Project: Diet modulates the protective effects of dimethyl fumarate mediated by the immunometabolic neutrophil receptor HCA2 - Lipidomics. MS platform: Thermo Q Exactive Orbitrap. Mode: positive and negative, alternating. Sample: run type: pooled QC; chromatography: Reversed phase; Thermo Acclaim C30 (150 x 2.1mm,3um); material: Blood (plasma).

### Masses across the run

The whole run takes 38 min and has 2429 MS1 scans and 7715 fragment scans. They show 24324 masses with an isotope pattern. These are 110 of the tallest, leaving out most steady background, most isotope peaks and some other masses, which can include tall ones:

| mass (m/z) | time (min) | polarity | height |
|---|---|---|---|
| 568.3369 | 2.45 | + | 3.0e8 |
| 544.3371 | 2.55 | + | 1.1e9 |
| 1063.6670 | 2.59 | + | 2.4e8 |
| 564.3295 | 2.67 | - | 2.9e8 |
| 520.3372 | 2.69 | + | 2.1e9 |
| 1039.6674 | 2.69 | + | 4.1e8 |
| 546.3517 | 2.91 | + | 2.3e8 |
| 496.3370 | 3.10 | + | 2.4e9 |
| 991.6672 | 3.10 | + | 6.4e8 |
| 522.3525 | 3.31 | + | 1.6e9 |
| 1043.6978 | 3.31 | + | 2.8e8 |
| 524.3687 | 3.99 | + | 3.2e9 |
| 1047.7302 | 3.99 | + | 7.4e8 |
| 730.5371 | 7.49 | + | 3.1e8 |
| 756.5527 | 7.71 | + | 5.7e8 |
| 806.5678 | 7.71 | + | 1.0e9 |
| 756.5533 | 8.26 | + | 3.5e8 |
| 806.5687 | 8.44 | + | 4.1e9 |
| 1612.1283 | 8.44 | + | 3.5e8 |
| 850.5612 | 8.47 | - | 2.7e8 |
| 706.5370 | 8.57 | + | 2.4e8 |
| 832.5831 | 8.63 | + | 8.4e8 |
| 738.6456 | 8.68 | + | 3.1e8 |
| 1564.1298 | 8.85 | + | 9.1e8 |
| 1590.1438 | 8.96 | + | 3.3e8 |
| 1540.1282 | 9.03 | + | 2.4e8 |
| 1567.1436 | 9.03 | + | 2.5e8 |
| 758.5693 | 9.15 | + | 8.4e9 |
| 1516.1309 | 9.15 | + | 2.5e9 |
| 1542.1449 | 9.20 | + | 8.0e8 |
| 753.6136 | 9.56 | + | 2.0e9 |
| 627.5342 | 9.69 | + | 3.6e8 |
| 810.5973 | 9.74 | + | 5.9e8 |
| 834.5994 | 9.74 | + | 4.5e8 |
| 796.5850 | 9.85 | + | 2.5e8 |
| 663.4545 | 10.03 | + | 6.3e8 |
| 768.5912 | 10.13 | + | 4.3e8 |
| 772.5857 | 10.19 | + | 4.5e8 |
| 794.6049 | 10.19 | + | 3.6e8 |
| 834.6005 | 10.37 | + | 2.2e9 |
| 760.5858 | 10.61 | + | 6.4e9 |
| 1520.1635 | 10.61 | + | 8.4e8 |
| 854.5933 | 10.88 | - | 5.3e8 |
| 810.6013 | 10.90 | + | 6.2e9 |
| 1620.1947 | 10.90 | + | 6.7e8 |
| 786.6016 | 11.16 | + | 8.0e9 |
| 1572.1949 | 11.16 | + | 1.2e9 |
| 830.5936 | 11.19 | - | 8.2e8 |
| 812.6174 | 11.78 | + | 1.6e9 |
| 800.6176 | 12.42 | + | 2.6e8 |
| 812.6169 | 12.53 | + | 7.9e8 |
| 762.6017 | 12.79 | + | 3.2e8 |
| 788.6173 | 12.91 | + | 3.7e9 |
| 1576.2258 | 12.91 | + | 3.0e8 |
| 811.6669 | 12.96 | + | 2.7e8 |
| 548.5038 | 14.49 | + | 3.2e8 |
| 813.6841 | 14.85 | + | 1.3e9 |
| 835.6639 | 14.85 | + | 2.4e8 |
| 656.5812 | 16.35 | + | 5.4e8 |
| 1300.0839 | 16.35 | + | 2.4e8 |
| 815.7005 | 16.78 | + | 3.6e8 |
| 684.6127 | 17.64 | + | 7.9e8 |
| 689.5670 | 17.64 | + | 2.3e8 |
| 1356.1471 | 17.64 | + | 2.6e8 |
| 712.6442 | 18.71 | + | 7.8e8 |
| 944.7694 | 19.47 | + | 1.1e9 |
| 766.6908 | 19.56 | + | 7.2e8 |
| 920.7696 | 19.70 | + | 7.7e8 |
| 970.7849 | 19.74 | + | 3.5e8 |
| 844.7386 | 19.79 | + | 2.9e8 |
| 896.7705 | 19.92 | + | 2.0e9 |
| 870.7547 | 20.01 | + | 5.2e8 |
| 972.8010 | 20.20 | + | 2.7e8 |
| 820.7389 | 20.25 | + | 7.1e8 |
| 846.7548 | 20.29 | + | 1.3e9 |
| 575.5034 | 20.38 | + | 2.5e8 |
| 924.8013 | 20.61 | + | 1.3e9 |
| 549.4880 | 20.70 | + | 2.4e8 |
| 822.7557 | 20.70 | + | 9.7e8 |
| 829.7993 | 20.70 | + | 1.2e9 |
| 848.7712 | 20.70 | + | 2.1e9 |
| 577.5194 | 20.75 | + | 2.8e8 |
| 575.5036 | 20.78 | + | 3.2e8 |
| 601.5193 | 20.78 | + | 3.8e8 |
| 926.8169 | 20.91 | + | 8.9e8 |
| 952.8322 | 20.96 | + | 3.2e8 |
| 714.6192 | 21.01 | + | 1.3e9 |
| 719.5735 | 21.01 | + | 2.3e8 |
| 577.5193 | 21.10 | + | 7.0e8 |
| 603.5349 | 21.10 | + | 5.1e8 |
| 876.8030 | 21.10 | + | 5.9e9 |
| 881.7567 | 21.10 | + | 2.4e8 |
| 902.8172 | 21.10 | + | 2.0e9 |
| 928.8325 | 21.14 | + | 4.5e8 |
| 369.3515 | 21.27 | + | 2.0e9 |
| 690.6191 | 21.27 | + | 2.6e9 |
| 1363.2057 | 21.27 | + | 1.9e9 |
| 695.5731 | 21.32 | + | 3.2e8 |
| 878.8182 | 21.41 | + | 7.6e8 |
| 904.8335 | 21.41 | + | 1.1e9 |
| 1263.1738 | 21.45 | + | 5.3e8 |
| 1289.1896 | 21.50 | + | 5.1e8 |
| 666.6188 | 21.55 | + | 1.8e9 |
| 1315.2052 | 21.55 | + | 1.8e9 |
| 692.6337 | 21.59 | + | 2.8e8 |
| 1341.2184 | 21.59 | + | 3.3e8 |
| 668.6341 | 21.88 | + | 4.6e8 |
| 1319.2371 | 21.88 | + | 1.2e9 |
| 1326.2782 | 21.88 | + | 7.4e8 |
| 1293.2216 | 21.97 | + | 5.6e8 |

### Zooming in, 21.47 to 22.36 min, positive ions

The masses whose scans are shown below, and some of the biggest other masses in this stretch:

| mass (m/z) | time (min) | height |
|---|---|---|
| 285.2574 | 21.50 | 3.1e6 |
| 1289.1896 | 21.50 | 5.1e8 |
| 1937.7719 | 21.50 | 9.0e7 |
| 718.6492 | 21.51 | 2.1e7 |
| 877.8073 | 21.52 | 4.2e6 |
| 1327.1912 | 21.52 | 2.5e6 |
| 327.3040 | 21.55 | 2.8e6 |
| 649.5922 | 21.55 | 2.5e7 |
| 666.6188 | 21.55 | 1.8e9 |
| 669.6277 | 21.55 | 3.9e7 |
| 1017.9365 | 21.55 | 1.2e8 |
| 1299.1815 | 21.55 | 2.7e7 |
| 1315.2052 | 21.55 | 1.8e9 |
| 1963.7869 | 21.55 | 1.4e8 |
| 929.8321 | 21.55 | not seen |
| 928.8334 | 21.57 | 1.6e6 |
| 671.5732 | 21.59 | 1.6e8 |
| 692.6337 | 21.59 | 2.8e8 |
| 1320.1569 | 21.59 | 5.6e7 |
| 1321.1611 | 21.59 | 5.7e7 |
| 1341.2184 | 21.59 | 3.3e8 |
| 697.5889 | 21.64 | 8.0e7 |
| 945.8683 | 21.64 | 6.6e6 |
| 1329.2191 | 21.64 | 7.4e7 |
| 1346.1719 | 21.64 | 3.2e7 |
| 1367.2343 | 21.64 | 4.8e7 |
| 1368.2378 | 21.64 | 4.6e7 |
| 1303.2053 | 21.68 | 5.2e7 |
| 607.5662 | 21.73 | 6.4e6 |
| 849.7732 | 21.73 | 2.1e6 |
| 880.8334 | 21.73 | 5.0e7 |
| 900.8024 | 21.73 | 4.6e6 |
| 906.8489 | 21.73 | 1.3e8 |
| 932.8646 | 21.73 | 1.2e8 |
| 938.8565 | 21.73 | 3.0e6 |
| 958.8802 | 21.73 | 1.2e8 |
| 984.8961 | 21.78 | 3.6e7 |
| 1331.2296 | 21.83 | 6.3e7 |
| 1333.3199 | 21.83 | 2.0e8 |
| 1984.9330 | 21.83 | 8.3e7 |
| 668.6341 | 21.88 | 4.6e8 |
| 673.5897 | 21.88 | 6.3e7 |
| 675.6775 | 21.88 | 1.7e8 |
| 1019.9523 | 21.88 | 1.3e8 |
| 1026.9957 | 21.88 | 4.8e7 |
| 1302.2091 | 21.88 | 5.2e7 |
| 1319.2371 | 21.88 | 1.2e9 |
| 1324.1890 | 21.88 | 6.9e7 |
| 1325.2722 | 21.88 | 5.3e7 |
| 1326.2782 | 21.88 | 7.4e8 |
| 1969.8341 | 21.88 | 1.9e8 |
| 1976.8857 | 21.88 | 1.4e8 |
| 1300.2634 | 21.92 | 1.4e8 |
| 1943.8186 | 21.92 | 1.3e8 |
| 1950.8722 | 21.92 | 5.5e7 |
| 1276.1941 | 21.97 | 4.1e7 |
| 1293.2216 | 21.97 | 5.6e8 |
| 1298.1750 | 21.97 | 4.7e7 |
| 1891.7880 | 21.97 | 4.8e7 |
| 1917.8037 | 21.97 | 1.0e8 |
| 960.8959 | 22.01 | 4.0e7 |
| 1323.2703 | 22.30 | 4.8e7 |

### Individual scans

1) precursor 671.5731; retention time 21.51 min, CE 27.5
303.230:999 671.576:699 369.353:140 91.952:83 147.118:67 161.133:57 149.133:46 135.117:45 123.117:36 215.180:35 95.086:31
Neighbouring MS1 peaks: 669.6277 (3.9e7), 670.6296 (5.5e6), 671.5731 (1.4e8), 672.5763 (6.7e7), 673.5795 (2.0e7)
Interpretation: A weak lead: CE 18:2, C45H76O2, [M+Na]+. Confidence 0.57.
Annotated peaks: 135.117 = C10H15+; 147.118 = C11H15+; 149.133 = C11H17+; 161.133 = C12H17+; 303.230 = C18H32NaO2+; 671.576 = C45H76NaO2+ precursor

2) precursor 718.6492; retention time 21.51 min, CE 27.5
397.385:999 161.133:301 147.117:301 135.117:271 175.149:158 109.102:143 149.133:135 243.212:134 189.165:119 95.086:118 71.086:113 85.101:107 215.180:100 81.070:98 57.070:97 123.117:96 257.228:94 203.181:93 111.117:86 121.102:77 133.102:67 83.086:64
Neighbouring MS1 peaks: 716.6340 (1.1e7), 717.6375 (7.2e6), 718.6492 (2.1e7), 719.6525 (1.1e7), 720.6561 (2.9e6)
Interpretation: Likely SE 29:1/20:4, CCC=CCC=CCC=CCC=CCCCCCCC(=O)OC1CCC2(C)C(=CCC3C2CCC2(C)C(C(C)CCC(CC)C(C)C)CCC32)C1 or a close isomer (C49H80O2, [M+NH4]+). Confidence 0.79. Likely class: Steroids and steroid derivatives.
Structure candidates for C49H80O2 [M+NH4]+, most likely first: SE 29:1/20:4, CCC=CCC=CCC=CCC=CCCCCCCC(=O)OC1CCC2(C)C(=CCC3C2CCC2(C)C(C(C)CCC(CC)C(C)C)CCC32)C1, p=0.44; CCCCCC=CC=CC=CC=CCCCCCCCC(=O)OC1CCC2(C)C(=CCC3C2CCC2(C)C(C(C)CCC(C)C(C)C)CCC32)C1, p=0.06; CCCCCCCCCC=CC=CC=CC=CC=CC(=O)OCCC(CCC(C)C1CCC2C3CCC4CCCCC4(C)C3CCC12C)C(C)C, p=0.03; other, p=0.47
Annotated peaks: 57.070 = C4H9+; 71.086 = C5H11+; 81.070 = C6H9+; 83.086 = C6H11+; 85.101 = C6H13+; 95.086 = C7H11+; 109.102 = C8H13+; 111.117 = C8H15+; 121.102 = C9H13+; 123.117 = C9H15+; 133.102 = C10H13+; 135.117 = C10H15+; 147.117 = C11H15+; 149.133 = C11H17+; 161.133 = C12H17+; 175.149 = C13H19+; 189.165 = C14H21+; 203.181 = C15H23+; 215.180 = C16H23+; 243.212 = C18H27+; 257.228 = C19H29+; 397.385 = C29H49+

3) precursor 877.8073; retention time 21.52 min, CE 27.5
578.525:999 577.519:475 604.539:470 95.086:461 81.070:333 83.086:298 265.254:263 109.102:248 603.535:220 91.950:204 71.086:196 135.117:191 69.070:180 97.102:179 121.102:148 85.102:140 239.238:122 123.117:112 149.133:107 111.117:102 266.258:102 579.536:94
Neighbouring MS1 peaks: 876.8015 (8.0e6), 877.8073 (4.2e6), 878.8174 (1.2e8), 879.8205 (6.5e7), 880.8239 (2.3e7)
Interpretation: Best ion formula, uncertain: C55H106NO6+.

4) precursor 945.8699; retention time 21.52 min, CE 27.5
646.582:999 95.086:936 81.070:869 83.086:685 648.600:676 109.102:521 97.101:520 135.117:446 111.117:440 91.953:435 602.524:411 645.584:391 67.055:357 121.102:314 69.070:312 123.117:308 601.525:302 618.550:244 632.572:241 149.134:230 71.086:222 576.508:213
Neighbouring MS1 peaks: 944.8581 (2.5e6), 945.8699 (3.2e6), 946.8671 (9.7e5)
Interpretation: Ion formula C60H114NO6+; adduct and structure open. Confidence 0.96. Likely class: Glycerolipids. The selected precursor is its M+1 isotope peak.

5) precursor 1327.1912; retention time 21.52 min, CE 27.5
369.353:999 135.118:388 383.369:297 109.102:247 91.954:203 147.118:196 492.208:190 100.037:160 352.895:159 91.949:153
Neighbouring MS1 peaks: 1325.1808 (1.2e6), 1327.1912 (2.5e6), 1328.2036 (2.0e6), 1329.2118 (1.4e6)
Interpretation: Small ions: 147.118 C11H15+, 135.118 C10H15+, 109.102 C8H13+.

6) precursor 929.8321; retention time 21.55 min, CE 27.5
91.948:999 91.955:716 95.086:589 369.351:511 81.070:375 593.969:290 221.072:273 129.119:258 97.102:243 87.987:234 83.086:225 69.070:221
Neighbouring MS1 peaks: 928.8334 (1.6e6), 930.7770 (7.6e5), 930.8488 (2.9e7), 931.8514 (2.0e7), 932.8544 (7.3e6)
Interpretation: Ion formula C59H110NO6+; adduct and structure open. The selected precursor is its M+1 isotope peak.

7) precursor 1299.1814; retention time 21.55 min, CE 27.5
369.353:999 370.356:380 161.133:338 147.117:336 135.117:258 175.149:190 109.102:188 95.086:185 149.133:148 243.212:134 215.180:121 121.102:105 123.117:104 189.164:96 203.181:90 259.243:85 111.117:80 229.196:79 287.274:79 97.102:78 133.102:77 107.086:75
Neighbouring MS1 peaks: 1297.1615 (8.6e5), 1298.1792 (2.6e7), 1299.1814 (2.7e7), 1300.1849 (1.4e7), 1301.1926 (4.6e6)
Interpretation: Small ions: 161.133 C12H17+, 149.133 C11H17+, 147.117 C11H15+, 135.117 C10H15+, 133.102 C10H13+, 123.117 C9H15+, 121.102 C9H13+, 111.117 C8H15+, 109.102 C8H13+, 107.086 C8H11+, 97.102 C7H13+, 95.086 C7H11+.

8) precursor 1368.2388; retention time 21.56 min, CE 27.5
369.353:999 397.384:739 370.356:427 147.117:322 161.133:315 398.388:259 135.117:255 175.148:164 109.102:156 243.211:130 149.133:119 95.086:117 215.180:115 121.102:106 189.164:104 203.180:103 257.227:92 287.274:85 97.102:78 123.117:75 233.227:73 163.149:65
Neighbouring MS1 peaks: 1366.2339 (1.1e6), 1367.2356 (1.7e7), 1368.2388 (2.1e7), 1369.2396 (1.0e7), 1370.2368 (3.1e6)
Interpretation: Small ions: 163.149 C12H19+, 161.133 C12H17+, 149.133 C11H17+, 147.117 C11H15+, 135.117 C10H15+, 123.117 C9H15+, 121.102 C9H13+, 109.102 C8H13+, 97.102 C7H13+, 95.086 C7H11+.

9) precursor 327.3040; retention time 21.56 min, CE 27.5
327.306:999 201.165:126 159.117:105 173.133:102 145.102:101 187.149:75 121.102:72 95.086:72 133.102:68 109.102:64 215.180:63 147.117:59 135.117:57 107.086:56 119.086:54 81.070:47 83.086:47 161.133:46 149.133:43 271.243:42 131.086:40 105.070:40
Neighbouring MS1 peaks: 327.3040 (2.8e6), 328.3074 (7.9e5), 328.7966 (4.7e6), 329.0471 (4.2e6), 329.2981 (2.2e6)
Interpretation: Best ion formula, uncertain: C24H39+. Confidence 0.74.
Annotated peaks: 81.070 = C6H9+; 83.086 = C6H11+; 95.086 = C7H11+; 105.070 = C8H9+; 107.086 = C8H11+; 109.102 = C8H13+; 119.086 = C9H11+; 121.102 = C9H13+; 131.086 = C10H11+ (C14H28 lost); 133.102 = C10H13+ (C14H26 lost); 135.117 = C10H15+ (C14H24 lost); 145.102 = C11H13+ (C13H26 lost); 147.117 = C11H15+ (C13H24 lost); 149.133 = C11H17+ (C13H22 lost); 159.117 = C12H15+ (C12H24 lost); 161.133 = C12H17+ (C12H22 lost); 173.133 = C13H17+ (C11H22 lost); 187.149 = C14H19+ (C10H20 lost); 201.165 = C15H21+ (C9H18 lost); 215.180 = C16H23+ (C8H16 lost); 271.243 = C20H31+ (C4H8 lost); 327.306 = C24H39+ precursor

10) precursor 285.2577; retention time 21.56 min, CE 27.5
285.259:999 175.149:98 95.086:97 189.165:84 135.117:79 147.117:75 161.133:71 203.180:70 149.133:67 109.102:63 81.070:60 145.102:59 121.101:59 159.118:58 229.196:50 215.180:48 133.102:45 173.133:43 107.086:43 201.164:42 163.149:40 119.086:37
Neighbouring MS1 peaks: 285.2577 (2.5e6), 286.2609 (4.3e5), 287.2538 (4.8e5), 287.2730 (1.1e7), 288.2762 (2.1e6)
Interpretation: Best ion formula, uncertain: C21H33+. Confidence 0.80.
Annotated peaks: 81.070 = C6H9+; 95.086 = C7H11+ (C14H22 lost); 107.086 = C8H11+ (C13H22 lost); 109.102 = C8H13+ (C13H20 lost); 119.086 = C9H11+ (C12H22 lost); 121.101 = C9H13+ (C12H20 lost); 133.102 = C10H13+ (C11H20 lost); 135.117 = C10H15+ (C11H18 lost); 145.102 = C11H13+ (C10H20 lost); 147.117 = C11H15+ (C10H18 lost); 149.133 = C11H17+ (C10H16 lost); 159.118 = C12H15+ (C9H18 lost); 161.133 = C12H17+ (C9H16 lost); 163.149 = C12H19+ (C9H14 lost); 173.133 = C13H17+ (C8H16 lost); 175.149 = C13H19+ (C8H14 lost); 189.165 = C14H21+ (C7H12 lost); 201.164 = C15H21+ (C6H12 lost); 203.180 = C15H23+ (C6H10 lost); 215.180 = C16H23+ (C5H10 lost); 229.196 = C17H25+ (C4H8 lost); 285.259 = C21H33+ precursor

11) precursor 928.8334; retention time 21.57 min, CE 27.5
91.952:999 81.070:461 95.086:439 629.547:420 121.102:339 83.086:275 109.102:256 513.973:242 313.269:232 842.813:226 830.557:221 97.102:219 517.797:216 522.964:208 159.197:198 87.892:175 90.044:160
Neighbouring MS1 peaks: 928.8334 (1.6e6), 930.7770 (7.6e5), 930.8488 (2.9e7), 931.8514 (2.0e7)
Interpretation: Ion formula C59H110NO6+; adduct and structure open.

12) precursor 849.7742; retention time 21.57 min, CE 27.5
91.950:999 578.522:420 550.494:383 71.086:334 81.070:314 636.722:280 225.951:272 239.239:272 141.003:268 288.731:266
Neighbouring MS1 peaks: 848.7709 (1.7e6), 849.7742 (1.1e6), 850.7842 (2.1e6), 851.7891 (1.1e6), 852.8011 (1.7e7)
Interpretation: Best ion formula, uncertain: C53H102NO6+. The selected precursor is its M+1 isotope peak.

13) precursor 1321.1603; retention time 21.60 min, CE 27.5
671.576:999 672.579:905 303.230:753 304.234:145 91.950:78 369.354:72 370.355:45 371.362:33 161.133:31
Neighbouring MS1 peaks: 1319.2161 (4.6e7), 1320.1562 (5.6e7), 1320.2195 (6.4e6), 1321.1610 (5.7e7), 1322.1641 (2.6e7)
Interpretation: Best ion formula, uncertain: C90H152NaO4+. The selected precursor is its M+1 isotope peak.

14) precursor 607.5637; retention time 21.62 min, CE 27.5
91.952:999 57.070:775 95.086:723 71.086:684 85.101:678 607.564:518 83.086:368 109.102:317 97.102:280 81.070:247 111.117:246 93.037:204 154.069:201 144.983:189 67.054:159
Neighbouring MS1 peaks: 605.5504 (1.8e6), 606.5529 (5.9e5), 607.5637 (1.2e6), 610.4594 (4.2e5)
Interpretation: Ion formula C39H75O4+; adduct and structure open. Confidence 1.00. Likely class: Glycerolipids.
Annotated peaks: 57.070 = C4H9+; 67.054 = C5H7+; 71.086 = C5H11+; 81.070 = C6H9+; 83.086 = C6H11+; 85.101 = C6H13+; 95.086 = C7H11+; 97.102 = C7H13+; 109.102 = C8H13+; 111.117 = C8H15+; 607.564 = C39H75O4+ precursor

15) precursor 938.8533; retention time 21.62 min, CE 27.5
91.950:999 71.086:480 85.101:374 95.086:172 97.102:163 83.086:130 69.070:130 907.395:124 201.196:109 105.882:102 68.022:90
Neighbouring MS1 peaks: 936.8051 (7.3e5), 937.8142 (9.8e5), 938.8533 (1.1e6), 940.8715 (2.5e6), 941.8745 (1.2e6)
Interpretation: Best ion formula, uncertain: C61H112NO5+. This ion alone may not settle the call. Confidence 0.62.
Annotated peaks: 69.070 = C5H9+; 71.086 = C5H11+; 83.086 = C6H11+; 85.101 = C6H13+; 95.086 = C7H11+; 97.102 = C7H13+

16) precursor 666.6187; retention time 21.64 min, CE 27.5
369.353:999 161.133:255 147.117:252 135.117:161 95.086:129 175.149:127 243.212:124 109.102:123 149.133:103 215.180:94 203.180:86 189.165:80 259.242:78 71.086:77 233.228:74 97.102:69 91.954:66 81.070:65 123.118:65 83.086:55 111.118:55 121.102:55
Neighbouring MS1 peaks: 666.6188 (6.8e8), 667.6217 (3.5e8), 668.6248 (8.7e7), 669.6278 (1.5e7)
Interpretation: Elutes with scan 1, and together they fit one molecule, C45H76O2, as [M+Na]+ there and [M+NH4]+ here. [M+NH4]+ of CE 18:2, C45H76O2 (rule-based lipid annotation). Double-bond position and branching are not determined.
Annotated peaks: 71.086 = C5H11+; 81.070 = C6H9+; 83.086 = C6H11+; 95.086 = C7H11+; 97.102 = C7H13+; 109.102 = C8H13+; 111.118 = C8H15+; 121.102 = C9H13+; 123.118 = C9H15+; 135.117 = C10H15+; 147.117 = C11H15+; 149.133 = C11H17+; 161.133 = C12H17+; 175.149 = C13H19+; 189.165 = C14H21+; 203.180 = C15H23+; 215.180 = C16H23+; 233.228 = C17H29+; 243.212 = C18H27+; 259.242 = C19H31+; 369.353 = C27H45+

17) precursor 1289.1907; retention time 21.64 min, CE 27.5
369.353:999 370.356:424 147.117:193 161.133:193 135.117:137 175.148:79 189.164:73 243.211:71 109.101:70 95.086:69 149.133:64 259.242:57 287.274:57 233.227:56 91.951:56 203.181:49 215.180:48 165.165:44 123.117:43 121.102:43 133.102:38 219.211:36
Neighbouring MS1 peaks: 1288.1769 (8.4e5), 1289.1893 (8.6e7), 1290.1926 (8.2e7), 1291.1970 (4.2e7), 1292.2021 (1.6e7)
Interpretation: Small ions: 161.133 C12H17+, 149.133 C11H17+, 147.117 C11H15+, 135.117 C10H15+, 109.101 C8H13+, 95.086 C7H11+.

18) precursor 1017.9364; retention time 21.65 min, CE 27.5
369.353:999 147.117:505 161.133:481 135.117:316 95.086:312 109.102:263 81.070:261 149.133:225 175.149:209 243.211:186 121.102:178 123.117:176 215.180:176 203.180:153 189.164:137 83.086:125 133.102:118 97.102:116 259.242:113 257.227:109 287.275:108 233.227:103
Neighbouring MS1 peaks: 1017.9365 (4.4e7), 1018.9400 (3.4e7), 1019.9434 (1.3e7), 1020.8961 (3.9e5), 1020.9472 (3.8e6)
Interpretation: Small ions: 161.133 C12H17+, 149.133 C11H17+, 147.117 C11H15+, 135.117 C10H15+, 133.102 C10H13+, 123.117 C9H15+, 121.102 C9H13+, 109.102 C8H13+, 97.102 C7H13+, 95.086 C7H11+, 83.086 C6H11+, 81.070 C6H9+.

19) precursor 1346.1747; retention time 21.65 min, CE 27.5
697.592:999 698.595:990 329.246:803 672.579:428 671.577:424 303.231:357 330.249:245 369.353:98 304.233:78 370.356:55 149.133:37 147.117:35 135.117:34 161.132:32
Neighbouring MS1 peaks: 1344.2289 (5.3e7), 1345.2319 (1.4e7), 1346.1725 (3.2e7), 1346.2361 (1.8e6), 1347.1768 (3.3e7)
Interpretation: Best ion formula, uncertain: C94H153O4+. This ion alone may not settle the call. Some main peaks are unassigned, so the spectrum may be mixed.

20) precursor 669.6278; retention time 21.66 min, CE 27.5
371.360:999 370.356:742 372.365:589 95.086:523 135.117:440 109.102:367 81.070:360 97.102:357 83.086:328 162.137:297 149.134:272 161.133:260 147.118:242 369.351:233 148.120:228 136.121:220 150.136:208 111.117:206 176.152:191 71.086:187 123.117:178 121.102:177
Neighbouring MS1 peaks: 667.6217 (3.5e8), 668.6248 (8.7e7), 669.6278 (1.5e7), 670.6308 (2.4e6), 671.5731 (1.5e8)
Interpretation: Small ions: 161.133 C12H17+, 149.134 C11H17+, 147.118 C11H15+, 135.117 C10H15+, 123.117 C9H15+, 121.102 C9H13+, 111.117 C8H15+, 109.102 C8H13+, 97.102 C7H13+, 95.086 C7H11+, 83.086 C6H11+, 81.070 C6H9+, 71.086 C5H11+.

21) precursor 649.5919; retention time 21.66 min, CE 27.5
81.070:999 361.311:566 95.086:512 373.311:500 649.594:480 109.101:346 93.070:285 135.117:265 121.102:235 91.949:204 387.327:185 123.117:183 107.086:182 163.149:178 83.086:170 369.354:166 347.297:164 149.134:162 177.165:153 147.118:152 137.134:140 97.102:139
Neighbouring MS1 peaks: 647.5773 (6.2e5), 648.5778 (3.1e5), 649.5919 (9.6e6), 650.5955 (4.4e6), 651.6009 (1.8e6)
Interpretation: Appears at about the same time as scan 16, and the two masses fit one molecule, C45H76O2, as [M+NH4]+ there and [M+H]+ here. A weak lead: CE 18:2, C45H76O2, [M+H]+. Confidence 0.53.
Annotated peaks: 81.070 = C6H9+; 83.086 = C6H11+; 93.070 = C7H9+; 95.086 = C7H11+; 97.102 = C7H13+; 107.086 = C8H11+; 109.101 = C8H13+; 121.102 = C9H13+; 123.117 = C9H15+; 135.117 = C10H15+; 137.134 = C10H17+; 147.118 = C11H15+; 149.134 = C11H17+; 163.149 = C12H19+; 177.165 = C13H21+; 347.297 = C23H39O2+; 361.311 = C24H41O2+; 369.354 = C27H45+; 373.311 = C25H41O2+; 387.327 = C26H43O2+; 649.594 = C45H77O2+ precursor

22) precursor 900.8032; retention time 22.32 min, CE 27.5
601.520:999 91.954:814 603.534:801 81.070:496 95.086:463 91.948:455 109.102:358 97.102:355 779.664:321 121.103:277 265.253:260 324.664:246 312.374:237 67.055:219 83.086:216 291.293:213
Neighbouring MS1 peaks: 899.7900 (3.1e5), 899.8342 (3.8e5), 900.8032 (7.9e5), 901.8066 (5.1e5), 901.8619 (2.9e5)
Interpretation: Ion formula C57H106NO6+; adduct and structure open. Confidence 0.94. Likely class: Glycerolipids.
Annotated peaks: 67.055 = C5H7+; 81.070 = C6H9+; 83.086 = C6H11+; 95.086 = C7H11+; 97.102 = C7H13+; 109.102 = C8H13+; 121.103 = C9H13+; 265.253 = C18H33O+; 601.520 = C39H69O4+; 603.534 = C39H71O4+

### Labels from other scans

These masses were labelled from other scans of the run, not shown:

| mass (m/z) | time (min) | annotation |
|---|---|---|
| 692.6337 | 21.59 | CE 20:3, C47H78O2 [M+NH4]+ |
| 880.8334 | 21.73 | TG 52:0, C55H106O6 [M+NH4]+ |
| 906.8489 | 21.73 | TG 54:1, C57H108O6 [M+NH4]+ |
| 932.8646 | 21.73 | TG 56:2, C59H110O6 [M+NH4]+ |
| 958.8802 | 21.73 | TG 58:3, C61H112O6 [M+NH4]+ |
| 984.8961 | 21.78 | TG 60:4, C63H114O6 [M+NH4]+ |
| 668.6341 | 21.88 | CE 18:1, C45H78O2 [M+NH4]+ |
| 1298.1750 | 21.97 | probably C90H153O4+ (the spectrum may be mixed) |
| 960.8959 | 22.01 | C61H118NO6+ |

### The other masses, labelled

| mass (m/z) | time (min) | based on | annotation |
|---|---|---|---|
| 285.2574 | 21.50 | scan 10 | tentatively C21H33+ |
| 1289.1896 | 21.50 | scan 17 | unlabelled |
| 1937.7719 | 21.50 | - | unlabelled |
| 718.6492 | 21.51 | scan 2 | likely SE 29:1/20:4 or an isomer, C49H80O2 [M+NH4]+ |
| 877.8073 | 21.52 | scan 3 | perhaps an isotope peak of C55H106NO6+ |
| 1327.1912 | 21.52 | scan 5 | unlabelled |
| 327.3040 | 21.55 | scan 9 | tentatively C24H39+ |
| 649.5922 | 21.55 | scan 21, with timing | probably [M+H]+ of the molecule that gives 666.6188 (CE 18:2) |
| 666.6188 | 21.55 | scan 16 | CE 18:2, C45H76O2 [M+NH4]+ |
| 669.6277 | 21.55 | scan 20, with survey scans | probably an isotope peak of 666.6188 |
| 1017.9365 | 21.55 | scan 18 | unlabelled |
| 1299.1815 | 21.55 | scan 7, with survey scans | probably an isotope peak of 1298.1793 |
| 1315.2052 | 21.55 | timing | probably [2M+NH4]+ of the molecule that gives 666.6188 (CE 18:2) |
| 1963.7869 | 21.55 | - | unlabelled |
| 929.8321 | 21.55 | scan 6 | perhaps an isotope peak of C59H110NO6+ (not in the survey scan, so doubtful) |
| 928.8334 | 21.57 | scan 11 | probably C59H110NO6+ |
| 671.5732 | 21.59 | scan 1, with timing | probably [M+Na]+ of the molecule that gives 666.6188 (CE 18:2) |
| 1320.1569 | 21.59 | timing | probably [2M+Na]+ of the molecule that gives 666.6188 (CE 18:2) |
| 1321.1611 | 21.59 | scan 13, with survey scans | probably an isotope peak of 1320.1569 |
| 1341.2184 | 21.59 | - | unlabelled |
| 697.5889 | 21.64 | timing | probably [M+Na]+ of the molecule that gives 692.6337 (CE 20:3) |
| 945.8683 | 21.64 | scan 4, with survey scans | probably an isotope peak of 944.8632 |
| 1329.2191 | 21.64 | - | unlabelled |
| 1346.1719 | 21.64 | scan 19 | tentatively C94H153O4+ (the spectrum may be mixed) |
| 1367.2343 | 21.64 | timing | probably [2M+NH4]+ of the molecule that gives 692.6337 (CE 20:3) |
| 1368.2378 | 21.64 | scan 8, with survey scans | probably an isotope peak of 1367.2343 |
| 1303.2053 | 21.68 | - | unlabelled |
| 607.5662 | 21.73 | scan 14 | C39H75O4+ |
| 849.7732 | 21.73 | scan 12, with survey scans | probably an isotope peak of 848.7706 |
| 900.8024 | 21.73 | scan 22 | C57H106NO6+ |
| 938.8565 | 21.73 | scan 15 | tentatively C61H112NO5+ |
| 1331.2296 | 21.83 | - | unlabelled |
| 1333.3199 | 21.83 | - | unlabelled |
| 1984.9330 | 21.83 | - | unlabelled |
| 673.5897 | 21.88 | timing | probably [M+Na]+ of the molecule that gives 668.6341 (CE 18:1) |
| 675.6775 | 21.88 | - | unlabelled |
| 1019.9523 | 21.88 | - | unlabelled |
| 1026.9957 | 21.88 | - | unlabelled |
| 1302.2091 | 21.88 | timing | probably [2M+H]+ of the molecule that gives 668.6341 (CE 18:1) |
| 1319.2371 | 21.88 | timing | probably [2M+NH4]+ of the molecule that gives 668.6341 (CE 18:1) |
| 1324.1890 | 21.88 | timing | probably [2M+Na]+ of the molecule that gives 668.6341 (CE 18:1) |
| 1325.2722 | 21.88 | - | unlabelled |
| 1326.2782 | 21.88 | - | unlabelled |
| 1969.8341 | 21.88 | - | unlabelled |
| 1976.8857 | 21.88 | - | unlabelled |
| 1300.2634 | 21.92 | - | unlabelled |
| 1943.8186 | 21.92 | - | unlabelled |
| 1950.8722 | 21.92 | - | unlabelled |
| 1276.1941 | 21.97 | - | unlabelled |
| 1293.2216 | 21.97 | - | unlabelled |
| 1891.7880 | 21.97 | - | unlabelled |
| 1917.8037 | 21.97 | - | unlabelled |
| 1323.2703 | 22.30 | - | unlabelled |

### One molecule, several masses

- At 21.55 min, 5 masses probably come from one molecule, CE 18:2 (C45H76O2): 666.6188 [M+NH4]+, 649.5922 [M+H]+, 671.5732 [M+Na]+, 1320.1569 [2M+Na]+ and 1315.2052 [2M+NH4]+.
- At 21.59 min, 3 masses probably come from one molecule, CE 20:3 (C47H78O2): 692.6337 [M+NH4]+, 697.5889 [M+Na]+ and 1367.2343 [2M+NH4]+.
- At 21.88 min, 5 masses probably come from one molecule, CE 18:1 (C45H78O2): 668.6341 [M+NH4]+, 673.5897 [M+Na]+, 1302.2091 [2M+H]+, 1324.1890 [2M+Na]+ and 1319.2371 [2M+NH4]+.